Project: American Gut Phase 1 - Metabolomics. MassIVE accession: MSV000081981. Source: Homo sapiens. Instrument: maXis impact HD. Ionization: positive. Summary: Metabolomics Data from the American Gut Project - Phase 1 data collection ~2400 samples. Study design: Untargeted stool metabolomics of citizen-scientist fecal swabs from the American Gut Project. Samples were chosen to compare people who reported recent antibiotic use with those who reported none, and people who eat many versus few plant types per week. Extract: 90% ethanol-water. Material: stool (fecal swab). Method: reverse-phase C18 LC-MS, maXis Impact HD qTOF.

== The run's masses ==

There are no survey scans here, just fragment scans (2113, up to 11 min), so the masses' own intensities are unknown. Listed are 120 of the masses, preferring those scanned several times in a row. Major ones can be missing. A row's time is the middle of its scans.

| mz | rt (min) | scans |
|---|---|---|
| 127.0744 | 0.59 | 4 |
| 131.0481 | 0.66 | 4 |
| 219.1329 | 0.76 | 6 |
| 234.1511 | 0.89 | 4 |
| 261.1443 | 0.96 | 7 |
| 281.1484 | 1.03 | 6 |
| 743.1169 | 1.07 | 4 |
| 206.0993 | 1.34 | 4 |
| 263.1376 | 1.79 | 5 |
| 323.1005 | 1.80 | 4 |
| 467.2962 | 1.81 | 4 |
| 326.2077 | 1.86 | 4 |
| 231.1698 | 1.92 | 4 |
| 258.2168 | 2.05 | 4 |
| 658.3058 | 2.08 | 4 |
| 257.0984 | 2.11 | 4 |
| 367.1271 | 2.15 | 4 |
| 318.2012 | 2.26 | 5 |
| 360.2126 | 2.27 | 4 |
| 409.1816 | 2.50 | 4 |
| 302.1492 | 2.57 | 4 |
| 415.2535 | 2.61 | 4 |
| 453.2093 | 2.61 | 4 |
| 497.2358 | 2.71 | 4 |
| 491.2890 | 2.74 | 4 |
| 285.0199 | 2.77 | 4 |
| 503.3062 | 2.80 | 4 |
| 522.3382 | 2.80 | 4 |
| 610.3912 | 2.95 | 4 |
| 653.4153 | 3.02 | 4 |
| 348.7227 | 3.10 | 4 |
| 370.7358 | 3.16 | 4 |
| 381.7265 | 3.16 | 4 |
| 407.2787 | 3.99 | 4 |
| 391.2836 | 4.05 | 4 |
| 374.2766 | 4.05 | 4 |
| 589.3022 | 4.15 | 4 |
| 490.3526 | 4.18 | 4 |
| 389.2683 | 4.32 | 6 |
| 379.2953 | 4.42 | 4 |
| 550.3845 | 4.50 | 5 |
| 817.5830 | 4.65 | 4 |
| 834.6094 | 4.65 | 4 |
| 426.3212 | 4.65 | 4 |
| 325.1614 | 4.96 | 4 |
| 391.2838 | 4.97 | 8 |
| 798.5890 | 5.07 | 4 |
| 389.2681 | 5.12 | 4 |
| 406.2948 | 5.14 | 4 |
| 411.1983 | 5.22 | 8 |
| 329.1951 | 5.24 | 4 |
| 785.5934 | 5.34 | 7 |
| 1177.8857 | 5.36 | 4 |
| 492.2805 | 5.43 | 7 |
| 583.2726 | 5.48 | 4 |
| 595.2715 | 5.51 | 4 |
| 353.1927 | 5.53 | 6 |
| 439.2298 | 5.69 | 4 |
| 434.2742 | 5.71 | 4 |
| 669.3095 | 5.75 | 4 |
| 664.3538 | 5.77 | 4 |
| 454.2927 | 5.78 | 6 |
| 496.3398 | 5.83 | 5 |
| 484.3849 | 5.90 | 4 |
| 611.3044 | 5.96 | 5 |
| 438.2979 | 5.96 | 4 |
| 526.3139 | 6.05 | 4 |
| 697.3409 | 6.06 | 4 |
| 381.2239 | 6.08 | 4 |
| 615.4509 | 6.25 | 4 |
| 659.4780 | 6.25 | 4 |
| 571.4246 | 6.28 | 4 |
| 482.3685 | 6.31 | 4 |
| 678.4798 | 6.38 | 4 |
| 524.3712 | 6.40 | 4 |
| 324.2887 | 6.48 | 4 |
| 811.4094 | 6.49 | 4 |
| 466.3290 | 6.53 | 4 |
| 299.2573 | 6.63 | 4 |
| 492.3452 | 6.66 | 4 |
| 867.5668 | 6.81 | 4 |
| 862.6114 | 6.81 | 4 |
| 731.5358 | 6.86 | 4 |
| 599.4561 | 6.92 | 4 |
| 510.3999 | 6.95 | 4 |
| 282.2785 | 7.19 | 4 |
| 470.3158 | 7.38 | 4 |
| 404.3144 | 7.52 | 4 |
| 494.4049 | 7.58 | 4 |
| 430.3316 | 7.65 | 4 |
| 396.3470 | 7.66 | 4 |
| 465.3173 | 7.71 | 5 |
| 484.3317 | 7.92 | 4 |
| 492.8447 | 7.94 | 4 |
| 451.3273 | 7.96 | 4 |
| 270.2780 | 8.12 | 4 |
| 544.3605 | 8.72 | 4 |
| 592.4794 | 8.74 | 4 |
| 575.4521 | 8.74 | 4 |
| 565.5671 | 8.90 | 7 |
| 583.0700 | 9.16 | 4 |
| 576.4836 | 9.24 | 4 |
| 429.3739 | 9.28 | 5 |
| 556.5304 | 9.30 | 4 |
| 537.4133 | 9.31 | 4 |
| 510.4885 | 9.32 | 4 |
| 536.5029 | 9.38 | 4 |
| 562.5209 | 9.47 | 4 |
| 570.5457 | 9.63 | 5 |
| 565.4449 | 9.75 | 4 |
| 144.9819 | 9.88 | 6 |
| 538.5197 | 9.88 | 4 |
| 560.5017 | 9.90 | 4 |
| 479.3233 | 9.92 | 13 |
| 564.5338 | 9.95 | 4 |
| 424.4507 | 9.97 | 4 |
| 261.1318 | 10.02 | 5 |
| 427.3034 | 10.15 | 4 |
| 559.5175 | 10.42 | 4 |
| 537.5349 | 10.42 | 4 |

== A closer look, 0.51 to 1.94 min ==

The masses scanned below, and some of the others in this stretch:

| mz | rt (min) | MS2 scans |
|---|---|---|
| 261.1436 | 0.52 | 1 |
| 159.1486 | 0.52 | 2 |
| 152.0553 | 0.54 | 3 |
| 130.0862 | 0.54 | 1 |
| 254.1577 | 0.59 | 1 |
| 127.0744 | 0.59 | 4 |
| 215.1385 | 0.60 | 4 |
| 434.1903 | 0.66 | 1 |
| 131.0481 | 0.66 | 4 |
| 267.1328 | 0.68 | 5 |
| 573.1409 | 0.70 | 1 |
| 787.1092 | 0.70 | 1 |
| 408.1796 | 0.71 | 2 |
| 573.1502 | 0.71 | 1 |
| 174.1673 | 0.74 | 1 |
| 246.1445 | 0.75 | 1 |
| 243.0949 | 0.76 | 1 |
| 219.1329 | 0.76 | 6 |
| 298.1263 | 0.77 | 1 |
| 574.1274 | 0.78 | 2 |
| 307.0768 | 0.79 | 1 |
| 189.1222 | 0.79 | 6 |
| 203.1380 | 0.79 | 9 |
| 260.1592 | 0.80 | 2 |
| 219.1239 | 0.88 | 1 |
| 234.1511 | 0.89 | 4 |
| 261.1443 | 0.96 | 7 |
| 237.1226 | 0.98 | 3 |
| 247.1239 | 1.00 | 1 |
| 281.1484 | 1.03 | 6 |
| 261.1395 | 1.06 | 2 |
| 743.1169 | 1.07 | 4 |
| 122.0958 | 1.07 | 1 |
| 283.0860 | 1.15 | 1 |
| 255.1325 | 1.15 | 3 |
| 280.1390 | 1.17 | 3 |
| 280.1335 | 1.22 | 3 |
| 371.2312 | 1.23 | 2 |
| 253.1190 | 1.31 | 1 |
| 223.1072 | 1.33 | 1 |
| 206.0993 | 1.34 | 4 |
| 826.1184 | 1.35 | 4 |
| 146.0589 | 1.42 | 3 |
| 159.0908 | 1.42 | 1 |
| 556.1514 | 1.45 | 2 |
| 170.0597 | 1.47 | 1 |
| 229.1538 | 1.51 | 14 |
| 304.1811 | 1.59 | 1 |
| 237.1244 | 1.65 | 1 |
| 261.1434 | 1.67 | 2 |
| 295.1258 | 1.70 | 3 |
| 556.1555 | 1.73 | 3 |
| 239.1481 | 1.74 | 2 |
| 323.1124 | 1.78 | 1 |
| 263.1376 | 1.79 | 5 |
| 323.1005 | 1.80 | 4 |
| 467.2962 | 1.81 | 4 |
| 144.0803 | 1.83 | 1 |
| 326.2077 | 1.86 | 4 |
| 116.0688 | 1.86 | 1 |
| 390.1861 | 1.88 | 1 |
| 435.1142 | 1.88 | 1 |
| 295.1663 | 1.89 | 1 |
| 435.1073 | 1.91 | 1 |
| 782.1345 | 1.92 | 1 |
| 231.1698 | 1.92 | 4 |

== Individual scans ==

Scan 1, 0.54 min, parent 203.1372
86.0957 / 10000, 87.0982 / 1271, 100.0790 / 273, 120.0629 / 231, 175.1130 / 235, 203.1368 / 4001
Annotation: Likely formula C9H18N2O3 ([M+H]+, ion C9H19N2O3+). (p = 0.94).
Peaks:
- 203.1368: C9H19N2O3+ precursor
- 86.0957: C5H12N+ loss of C4H7NO3

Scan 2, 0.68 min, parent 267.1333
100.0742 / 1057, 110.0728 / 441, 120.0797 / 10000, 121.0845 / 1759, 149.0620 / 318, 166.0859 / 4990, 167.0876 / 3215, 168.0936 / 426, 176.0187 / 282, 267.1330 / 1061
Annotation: The ion is C13H19N2O4+. (p = 0.99).
Peaks:
- 267.1330: C13H19N2O4+ precursor
- 166.0859: C9H12NO2+ loss of C4H7NO2
- 120.0797: C8H10N+ loss of C5H9NO4
- 100.0742: C5H10NO+ loss of C8H9NO3

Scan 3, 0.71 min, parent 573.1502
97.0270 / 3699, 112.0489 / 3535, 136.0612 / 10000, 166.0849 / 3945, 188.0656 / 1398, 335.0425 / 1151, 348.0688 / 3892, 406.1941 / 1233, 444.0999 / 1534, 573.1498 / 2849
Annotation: Low-mass fragments fit 112.0489 C4H6N3O+.

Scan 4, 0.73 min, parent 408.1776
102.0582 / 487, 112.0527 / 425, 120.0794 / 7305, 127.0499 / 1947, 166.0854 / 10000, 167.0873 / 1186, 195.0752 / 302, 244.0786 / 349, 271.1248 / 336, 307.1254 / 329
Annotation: Likely formula C19H25N3O7 ([M+H]+, ion C19H26N3O7+). (p = 0.73).
Peaks:
- 166.0854: C9H12NO2+
- 127.0499: C5H7N2O2+
- 120.0794: C8H10N+

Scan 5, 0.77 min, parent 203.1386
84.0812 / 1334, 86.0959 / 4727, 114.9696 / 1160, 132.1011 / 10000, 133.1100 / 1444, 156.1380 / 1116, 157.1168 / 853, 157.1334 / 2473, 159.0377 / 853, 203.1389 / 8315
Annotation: Likely formula C9H18N2O3 ([M+H]+, ion C9H19N2O3+). (p = 0.95). Likely class: Carboxylic acids and derivatives.
Chance of each structure for C9H18N2O3 [M+H]+:
- 34% Ala-Ile, CCC(C)C(NC(=O)C(C)N)C(=O)O
- 28% Ala-Leu, CC(C)CC(NC(=O)C(C)N)C(=O)O
- 38% none of these
Peaks:
- 203.1389: C9H19N2O3+ precursor
- 157.1334: C8H17N2O+ loss of CH2O2
- 132.1011: C6H14NO2+ loss of C3H5NO
- 86.0959: C5H12N+ loss of C4H7NO3
- 84.0812: C5H10N+ loss of C4H9NO3

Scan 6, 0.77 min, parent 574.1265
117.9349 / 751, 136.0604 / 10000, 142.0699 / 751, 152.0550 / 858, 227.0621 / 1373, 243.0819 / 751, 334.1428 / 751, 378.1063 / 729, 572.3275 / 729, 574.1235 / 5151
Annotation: Likely formula C19H24N7O12P ([M+H]+, ion C19H25N7O12P+). (p = 0.74).
Chance of each structure for C19H24N7O12P [M+H]+:
- 32% Nc1ncnc2c1ncn2C1OC(CO)C(OP(=O)(O)OCC2OC(n3ccc(=O)[nH]c3=O)C(O)C2O)C1O
- 8% Uridylyladenosine, Nc1ncnc2c1ncn2C1OC(COP(=O)(O)OC2C(CO)OC(n3ccc(=O)[nH]c3=O)C2O)C(O)C1O
- 4% Nc1ncnc2c1ncn2C1OC(CC(OP(=O)(O)O)C2OC(n3ccc(=O)[nH]c3=O)C(O)C2O)C(O)C1O
- 3% Nc1ncnc2c1ncn2C1OC(CC2(CO)OC(n3ccc(=O)[nH]c3=O)C(O)C2OP(=O)(O)O)C(O)C1O
- 3% Nc1ncnc2c1ncn2C1OC(COP(=O)(O)OC2C(O)C(CO)OC2n2ccc(O)nc2=O)C(O)C1O
- 50% none of these

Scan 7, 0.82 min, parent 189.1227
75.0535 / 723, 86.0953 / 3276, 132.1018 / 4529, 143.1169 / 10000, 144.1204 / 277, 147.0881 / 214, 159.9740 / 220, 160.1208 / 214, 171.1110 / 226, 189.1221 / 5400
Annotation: Likely formula C8H16N2O3 ([M+H]+, ion C8H17N2O3+). (p = 0.98).
Chance of each structure for C8H16N2O3 [M+H]+:
- 17% Gly-Ile, CCC(C)C(NC(=O)CN)C(=O)O
- 83% none of these
Peaks:
- 189.1221: C8H17N2O3+ precursor
- 143.1169: C7H15N2O+ loss of CH2O2
- 132.1018: C6H14NO2+ loss of C2H3NO
- 86.0953: C5H12N+ loss of C3H5NO3

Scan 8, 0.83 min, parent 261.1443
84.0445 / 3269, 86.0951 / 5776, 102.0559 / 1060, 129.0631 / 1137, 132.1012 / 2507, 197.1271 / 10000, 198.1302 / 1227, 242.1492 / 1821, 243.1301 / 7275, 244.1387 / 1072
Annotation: Likely formula C11H20N2O5 ([M+H]+, ion C11H21N2O5+). (p = 0.96).
Chance of each structure for C11H20N2O5 [M+H]+:
- 43% glutamylisoleucine, CCC(C)C(NC(=O)C(N)CCC(=O)O)C(=O)O
- 3% Glu-Leu, CC(C)CC(NC(=O)C(N)CCC(=O)O)C(=O)O
- 3% gamma-Glu-Ile, CCC(C)C(NC(=O)CCC(N)C(=O)O)C(=O)O
- 51% none of these
Peaks:
- 197.1271: C10H17N2O2+ loss of CH2O2 + H2O
- 132.1012: C6H14NO2+ loss of C5H7NO3
- 86.0951: C5H12N+ loss of C6H9NO5
- 84.0445: C4H6NO+ loss of C7H15NO4

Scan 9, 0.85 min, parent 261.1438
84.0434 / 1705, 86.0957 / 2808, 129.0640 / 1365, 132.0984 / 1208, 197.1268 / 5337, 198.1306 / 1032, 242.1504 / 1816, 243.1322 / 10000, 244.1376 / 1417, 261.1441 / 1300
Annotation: Likely formula C11H20N2O5 ([M+H]+, ion C11H21N2O5+). (p = 0.97).
Chance of each structure for C11H20N2O5 [M+H]+:
- 17% Glu-Leu, CC(C)CC(NC(=O)C(N)CCC(=O)O)C(=O)O
- 14% glutamylisoleucine, CCC(C)C(NC(=O)C(N)CCC(=O)O)C(=O)O
- 5% gamma-Glutamylleucine, CC(C)CC(NC(=O)CCC(N)C(=O)O)C(=O)O
- 64% none of these
Peaks:
- 261.1441: C11H21N2O5+ precursor
- 243.1322: C11H19N2O4+ loss of H2O
- 197.1268: C10H17N2O2+ loss of CH2O2 + H2O
- 129.0640: C5H9N2O2+ loss of C6H12O3
- 86.0957: C5H12N+ loss of C6H9NO5
- 84.0434: C4H6NO+ loss of C7H15NO4

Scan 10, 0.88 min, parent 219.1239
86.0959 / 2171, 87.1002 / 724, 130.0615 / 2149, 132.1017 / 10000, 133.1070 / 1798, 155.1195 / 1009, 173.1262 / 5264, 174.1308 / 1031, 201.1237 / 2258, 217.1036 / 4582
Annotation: Low-mass fragments fit 86.0959 C5H12N+.

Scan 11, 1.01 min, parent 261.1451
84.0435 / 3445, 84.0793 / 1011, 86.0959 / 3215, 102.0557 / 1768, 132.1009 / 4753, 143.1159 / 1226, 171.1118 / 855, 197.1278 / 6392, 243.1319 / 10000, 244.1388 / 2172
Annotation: Likely formula C11H20N2O5 ([M+H]+, ion C11H21N2O5+). (p = 0.97).
Chance of each structure for C11H20N2O5 [M+H]+:
- 17% Glu-Leu, CC(C)CC(NC(=O)C(N)CCC(=O)O)C(=O)O
- 14% glutamylisoleucine, CCC(C)C(NC(=O)C(N)CCC(=O)O)C(=O)O
- 5% gamma-Glutamylleucine, CC(C)CC(NC(=O)CCC(N)C(=O)O)C(=O)O
- 64% none of these
Peaks:
- 243.1319: C11H19N2O4+ loss of H2O
- 197.1278: C10H17N2O2+ loss of CH2O2 + H2O
- 171.1118: C8H15N2O2+ loss of C3H6O3
- 132.1009: C6H14NO2+ loss of C5H7NO3
- 86.0959: C5H12N+ loss of C6H9NO5
- 84.0793: C5H10N+ loss of C6H11NO5
- 84.0435: C4H6NO+ loss of C7H15NO4

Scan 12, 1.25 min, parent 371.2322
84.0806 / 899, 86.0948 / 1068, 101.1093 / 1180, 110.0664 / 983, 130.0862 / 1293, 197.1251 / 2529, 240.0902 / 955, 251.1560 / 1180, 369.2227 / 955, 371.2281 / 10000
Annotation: Low-mass fragments fit 130.0862 C6H12NO2+, 84.0806 C5H10N+.

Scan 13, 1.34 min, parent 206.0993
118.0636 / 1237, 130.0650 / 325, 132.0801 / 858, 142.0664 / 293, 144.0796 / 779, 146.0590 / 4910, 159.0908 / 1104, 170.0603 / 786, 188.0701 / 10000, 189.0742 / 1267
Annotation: Low-mass fragments fit 144.0796 C10H10N+, 132.0801 C9H10N+, 118.0636 C8H8N+.

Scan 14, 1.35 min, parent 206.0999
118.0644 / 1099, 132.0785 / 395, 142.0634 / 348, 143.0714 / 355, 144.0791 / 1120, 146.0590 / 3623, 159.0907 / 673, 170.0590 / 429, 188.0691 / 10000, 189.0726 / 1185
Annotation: Low-mass fragments fit 144.0791 C10H10N+, 118.0644 C8H8N+.

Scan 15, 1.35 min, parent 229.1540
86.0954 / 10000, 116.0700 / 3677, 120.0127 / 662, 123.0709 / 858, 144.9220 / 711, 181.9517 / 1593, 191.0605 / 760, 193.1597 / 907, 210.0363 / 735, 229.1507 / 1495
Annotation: Likely formula C11H20N2O3 ([M+H]+, ion C11H21N2O3+). (p = 0.86).
Chance of each structure for C11H20N2O3 [M+H]+:
- 13% Leucylproline, CC(C)CC(N)C(=O)N1CCCC1C(=O)O
- 5% H-Ile-Pro-OH, CCC(C)C(N)C(=O)N1CCCC1C(=O)O
- 82% none of these
Peaks:
- 229.1507: C11H21N2O3+ precursor
- 116.0700: C5H10NO2+ loss of C6H11NO
- 86.0954: C5H12N+ loss of C6H9NO3

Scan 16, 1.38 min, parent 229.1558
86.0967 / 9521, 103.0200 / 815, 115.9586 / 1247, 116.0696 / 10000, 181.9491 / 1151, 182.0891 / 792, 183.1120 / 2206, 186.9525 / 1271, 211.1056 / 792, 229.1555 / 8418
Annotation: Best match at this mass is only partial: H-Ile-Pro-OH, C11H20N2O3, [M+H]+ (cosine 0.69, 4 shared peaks). Formula candidates: C11H21N2O3+, score 0.09. Neutral losses: C2H6O to 183.1120. Low-mass fragments fit 86.0967 C5H12N+.

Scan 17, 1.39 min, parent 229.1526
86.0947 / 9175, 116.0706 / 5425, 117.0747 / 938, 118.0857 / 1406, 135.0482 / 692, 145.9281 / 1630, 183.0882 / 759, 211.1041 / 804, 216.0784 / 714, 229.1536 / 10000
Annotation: Low-mass fragments fit 118.0857 C5H12NO2+, 116.0706 C5H10NO2+.

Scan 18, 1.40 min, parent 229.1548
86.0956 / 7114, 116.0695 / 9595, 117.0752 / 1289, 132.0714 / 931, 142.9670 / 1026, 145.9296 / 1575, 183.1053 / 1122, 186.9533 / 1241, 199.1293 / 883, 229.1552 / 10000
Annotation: Formula candidates: C11H21N2O3+, score 0.21. Low-mass fragments fit 116.0695 C5H10NO2+, 86.0956 C5H12N+.

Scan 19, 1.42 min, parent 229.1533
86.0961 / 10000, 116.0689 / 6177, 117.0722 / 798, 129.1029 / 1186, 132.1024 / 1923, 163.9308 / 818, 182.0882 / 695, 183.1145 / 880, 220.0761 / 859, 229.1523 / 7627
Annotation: Ion formula probably C11H21N2O3+. (p = 0.55). Likely class: Carboxylic acids and derivatives.
Chance of each structure for C11H20N2O3 [M+H]+:
- 10% H-Ile-Pro-OH, CCC(C)C(N)C(=O)N1CCCC1C(=O)O
- 4% Leucylproline, CC(C)CC(N)C(=O)N1CCCC1C(=O)O
- 86% none of these
Peaks:
- 229.1523: C11H21N2O3+ precursor
- 116.0689: C5H10NO2+ loss of C6H11NO
- 86.0961: C5H12N+ loss of C6H9NO3

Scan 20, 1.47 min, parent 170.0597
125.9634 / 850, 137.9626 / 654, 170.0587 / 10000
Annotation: The ion is C11H8NO+. This ion alone may not settle the call.

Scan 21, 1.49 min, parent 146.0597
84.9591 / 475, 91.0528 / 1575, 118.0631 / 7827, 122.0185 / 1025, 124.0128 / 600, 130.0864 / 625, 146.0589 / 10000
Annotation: The ion is C9H8NO+. A better scan would help confirm this.

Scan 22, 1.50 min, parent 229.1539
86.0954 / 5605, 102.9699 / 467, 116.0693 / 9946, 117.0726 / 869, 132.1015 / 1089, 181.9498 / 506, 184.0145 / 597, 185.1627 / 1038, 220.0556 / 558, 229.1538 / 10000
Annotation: Likely formula C11H20N2O3 ([M+H]+, ion C11H21N2O3+). (p = 0.95).
Chance of each structure for C11H20N2O3 [M+H]+:
- 15% H-Ile-Pro-OH, CCC(C)C(N)C(=O)N1CCCC1C(=O)O
- 9% Leucylproline, CC(C)CC(N)C(=O)N1CCCC1C(=O)O
- 76% none of these
Peaks:
- 229.1538: C11H21N2O3+ precursor
- 185.1627: C10H21N2O+ loss of CO2
- 132.1015: C6H14NO2+ loss of C5H7NO
- 116.0693: C5H10NO2+ loss of C6H11NO
- 86.0954: C5H12N+ loss of C6H9NO3

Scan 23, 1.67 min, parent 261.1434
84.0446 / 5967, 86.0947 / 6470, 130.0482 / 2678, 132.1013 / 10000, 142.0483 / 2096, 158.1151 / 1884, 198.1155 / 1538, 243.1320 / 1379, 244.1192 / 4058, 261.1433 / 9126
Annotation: [M+H]+ of C11H20N2O5; a weak lead is gamma-Glutamylleucine, CC(C)CC(NC(=O)CCC(N)C(=O)O)C(=O)O or something close to it. A better scan would help confirm this. (p = 0.54).
Chance of each structure for C11H20N2O5 [M+H]+:
- 37% gamma-Glutamylleucine, CC(C)CC(NC(=O)CCC(N)C(=O)O)C(=O)O
- 21% gamma-Glu-Ile, CCC(C)C(NC(=O)CCC(N)C(=O)O)C(=O)O
- 5% 2-[[(4S)-4-amino-4-carboxybutanoyl]amino]hexanoic acid, CCCCC(NC(=O)CCC(N)C(=O)O)C(=O)O
- 37% none of these
Peaks:
- 261.1433: C11H21N2O5+ precursor
- 243.1320: C11H19N2O4+ loss of H2O
- 142.0483: C6H8NO3+ loss of C5H13NO2
- 132.1013: C6H14NO2+ loss of C5H7NO3
- 130.0482: C5H8NO3+ loss of C6H13NO2
- 84.0446: C4H6NO+ loss of C7H15NO4

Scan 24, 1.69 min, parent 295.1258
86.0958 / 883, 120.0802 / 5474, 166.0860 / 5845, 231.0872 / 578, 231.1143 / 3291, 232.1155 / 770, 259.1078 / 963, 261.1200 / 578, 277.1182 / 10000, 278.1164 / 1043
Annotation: Low-mass fragments fit 166.0860 C9H12NO2+, 120.0802 C8H10N+, 86.0958 C5H12N+.

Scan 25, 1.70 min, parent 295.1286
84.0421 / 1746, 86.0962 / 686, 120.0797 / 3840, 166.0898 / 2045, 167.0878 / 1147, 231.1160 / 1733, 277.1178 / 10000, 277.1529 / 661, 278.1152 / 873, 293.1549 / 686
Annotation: Likely formula C14H18N2O5 ([M+H]+, ion C14H19N2O5+). (p = 0.80).
Peaks:
- 277.1178: C14H17N2O4+ loss of H2O
- 120.0797: C8H10N+ loss of C6H9NO5
- 86.0962: C5H12N+

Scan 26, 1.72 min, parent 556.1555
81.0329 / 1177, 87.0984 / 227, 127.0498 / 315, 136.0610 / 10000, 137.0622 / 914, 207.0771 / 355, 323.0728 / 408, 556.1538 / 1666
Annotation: [M+H]+ of C20H26N7O10P; a weak lead is Cc1cn(C2CC(OP(=O)(O)OCC3OC(n4cnc5c(N)ncnc54)CC3O)C(CO)O2)c(=O)[nH]c1=O or something close to it. (p = 0.51).
Chance of each structure for C20H26N7O10P [M+H]+:
- 19% Cc1cn(C2CC(OP(=O)(O)OCC3OC(n4cnc5c(N)ncnc54)CC3O)C(CO)O2)c(=O)[nH]c1=O
- 9% Cc1cn(C2CC(O)C(COP(=O)(O)OC3CC(n4cnc5c(N)ncnc54)OC3CO)O2)c(=O)[nH]c1=O
- 72% none of these
Peaks:
- 556.1538: C20H27N7O10P+ precursor
- 136.0610: C5H6N5+
- 81.0329: C5H5O+

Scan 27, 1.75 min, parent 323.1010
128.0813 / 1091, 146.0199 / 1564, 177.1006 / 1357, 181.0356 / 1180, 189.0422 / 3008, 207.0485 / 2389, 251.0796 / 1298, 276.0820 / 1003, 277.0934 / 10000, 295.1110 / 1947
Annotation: Ion formula probably C18H15N2O4+. A better scan would help confirm this.

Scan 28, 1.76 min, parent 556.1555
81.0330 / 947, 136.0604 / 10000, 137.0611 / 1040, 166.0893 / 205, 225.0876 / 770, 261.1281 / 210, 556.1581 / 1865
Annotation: The ion is C20H27N7O10P+. (p = 0.97).
Peaks:
- 556.1581: C20H27N7O10P+ precursor
- 81.0330: C5H5O+

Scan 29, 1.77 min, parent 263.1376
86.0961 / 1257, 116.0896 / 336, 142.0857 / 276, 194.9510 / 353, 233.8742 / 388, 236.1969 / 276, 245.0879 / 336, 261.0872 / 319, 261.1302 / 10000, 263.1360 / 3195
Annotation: Ion formula probably C12H20N2NaO3+. This ion alone may not settle the call.

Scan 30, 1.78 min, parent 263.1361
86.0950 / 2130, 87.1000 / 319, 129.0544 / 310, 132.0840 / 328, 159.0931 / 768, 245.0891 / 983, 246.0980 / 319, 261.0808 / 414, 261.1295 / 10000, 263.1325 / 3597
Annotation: Ion formula probably C12H20N2NaO3+. This ion alone may not settle the call.

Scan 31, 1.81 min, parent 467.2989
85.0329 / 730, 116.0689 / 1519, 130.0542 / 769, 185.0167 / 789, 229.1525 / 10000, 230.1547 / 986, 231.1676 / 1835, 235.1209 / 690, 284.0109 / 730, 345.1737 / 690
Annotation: Low-mass fragments fit 116.0689 C5H10NO2+.

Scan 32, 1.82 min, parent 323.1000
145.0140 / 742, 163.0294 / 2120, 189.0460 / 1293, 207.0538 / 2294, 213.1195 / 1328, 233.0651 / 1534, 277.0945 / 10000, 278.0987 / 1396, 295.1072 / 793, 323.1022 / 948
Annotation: Reads as metal adduct ion. (p = 0.51)

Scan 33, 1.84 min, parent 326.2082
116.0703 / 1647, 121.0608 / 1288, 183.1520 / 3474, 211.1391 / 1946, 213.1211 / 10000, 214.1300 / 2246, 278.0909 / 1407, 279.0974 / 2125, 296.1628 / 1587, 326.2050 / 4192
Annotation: Ion formula probably C16H28N3O4+. (p = 0.58).
Chance of each structure for C16H27N3O4 [M+H]+:
- 39% Ile-Pro-Pro, CCC(C)C(N)C(=O)N1CCCC1C(=O)N1CCCC1C(=O)O
- 9% Leu-Pro-Pro, CC(C)CC(N)C(=O)N1CCCC1C(=O)N1CCCC1C(=O)O
- 52% none of these
Peaks:
- 326.2050: C16H28N3O4+ precursor
- 213.1211: C10H17N2O3+ loss of C6H11NO
- 121.0608: C3H9N2O3+
- 116.0703: C5H10NO2+

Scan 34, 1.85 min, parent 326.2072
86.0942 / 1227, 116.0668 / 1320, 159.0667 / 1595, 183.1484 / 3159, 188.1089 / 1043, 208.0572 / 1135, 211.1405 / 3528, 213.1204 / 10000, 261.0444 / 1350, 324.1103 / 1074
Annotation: Ion formula probably C16H28N3O4+. A better scan would help confirm this. Much of the strong signal is not assigned to this ion.

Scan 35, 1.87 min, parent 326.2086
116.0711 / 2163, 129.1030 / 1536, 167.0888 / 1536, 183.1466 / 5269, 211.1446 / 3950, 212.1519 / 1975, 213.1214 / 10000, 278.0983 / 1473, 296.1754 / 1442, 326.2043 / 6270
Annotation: Ion formula probably C16H28N3O4+. A better scan would help confirm this.

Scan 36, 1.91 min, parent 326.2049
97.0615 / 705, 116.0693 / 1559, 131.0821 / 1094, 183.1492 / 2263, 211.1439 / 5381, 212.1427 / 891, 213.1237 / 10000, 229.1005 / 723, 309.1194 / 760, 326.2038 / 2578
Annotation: Low-mass fragments fit 116.0693 C5H10NO2+.

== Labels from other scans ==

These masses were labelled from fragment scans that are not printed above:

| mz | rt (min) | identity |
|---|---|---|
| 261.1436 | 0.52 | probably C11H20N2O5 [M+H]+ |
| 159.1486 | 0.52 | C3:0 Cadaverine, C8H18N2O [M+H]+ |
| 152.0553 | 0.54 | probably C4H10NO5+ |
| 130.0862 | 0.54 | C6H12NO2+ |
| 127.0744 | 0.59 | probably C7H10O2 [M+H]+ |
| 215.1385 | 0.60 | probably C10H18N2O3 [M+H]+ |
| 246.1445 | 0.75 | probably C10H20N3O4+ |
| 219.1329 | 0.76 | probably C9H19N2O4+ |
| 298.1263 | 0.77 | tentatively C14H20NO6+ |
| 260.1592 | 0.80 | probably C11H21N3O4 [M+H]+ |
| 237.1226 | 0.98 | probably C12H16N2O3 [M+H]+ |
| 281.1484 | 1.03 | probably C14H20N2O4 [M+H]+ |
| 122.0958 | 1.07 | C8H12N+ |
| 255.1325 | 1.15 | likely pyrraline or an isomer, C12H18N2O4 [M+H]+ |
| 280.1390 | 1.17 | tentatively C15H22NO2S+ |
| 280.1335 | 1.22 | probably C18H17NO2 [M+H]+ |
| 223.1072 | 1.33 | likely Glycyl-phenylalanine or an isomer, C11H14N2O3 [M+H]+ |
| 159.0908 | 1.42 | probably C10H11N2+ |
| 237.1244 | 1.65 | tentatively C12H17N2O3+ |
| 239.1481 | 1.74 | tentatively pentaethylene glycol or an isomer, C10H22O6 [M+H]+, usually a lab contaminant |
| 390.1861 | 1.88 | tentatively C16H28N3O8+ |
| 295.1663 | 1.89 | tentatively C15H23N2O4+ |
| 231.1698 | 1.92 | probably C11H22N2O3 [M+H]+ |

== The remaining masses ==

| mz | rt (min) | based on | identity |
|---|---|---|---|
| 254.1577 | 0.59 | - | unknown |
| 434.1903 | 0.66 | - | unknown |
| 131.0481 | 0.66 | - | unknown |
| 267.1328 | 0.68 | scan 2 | C13H19N2O4+ |
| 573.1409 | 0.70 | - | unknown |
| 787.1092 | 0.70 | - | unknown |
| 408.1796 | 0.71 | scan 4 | probably C19H25N3O7 [M+H]+ |
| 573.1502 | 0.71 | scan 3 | unknown |
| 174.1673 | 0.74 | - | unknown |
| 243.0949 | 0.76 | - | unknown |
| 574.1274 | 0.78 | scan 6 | probably C19H24N7O12P [M+H]+ |
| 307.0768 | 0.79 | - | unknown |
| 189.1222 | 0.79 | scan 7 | probably C8H16N2O3 [M+H]+ |
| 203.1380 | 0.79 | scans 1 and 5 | probably C9H18N2O3 [M+H]+ |
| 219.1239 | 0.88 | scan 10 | unknown |
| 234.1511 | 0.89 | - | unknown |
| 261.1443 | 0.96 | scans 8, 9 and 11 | probably C11H20N2O5 [M+H]+ |
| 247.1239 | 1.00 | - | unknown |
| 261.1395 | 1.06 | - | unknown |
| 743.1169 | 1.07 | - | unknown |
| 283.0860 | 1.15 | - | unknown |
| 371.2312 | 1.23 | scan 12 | unknown |
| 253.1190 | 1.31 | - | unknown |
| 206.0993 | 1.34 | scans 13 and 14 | unknown |
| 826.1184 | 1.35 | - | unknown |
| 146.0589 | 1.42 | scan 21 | probably C9H8NO+ |
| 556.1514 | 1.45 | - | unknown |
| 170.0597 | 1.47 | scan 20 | probably C11H8NO+ |
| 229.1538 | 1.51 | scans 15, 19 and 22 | probably C11H20N2O3 [M+H]+ |
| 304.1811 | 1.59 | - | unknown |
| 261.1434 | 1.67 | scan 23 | tentatively gamma-Glutamylleucine or an isomer, C11H20N2O5 [M+H]+ |
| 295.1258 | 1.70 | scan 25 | probably C14H18N2O5 [M+H]+ |
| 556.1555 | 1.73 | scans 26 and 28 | tentatively Cc1cn(C2CC(OP(=O)(O)OCC3OC(n4cnc5c(N)ncnc54)CC3O)C(CO)O2)c(=O)[nH]c1=O or an isomer, C20H26N7O10P [M+H]+ |
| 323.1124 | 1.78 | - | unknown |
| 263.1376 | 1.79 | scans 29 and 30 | tentatively C12H20N2NaO3+ |
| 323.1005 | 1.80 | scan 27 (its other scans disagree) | tentatively C18H15N2O4+ |
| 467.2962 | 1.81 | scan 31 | unknown |
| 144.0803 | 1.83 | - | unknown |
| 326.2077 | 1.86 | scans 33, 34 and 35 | tentatively C16H28N3O4+ |
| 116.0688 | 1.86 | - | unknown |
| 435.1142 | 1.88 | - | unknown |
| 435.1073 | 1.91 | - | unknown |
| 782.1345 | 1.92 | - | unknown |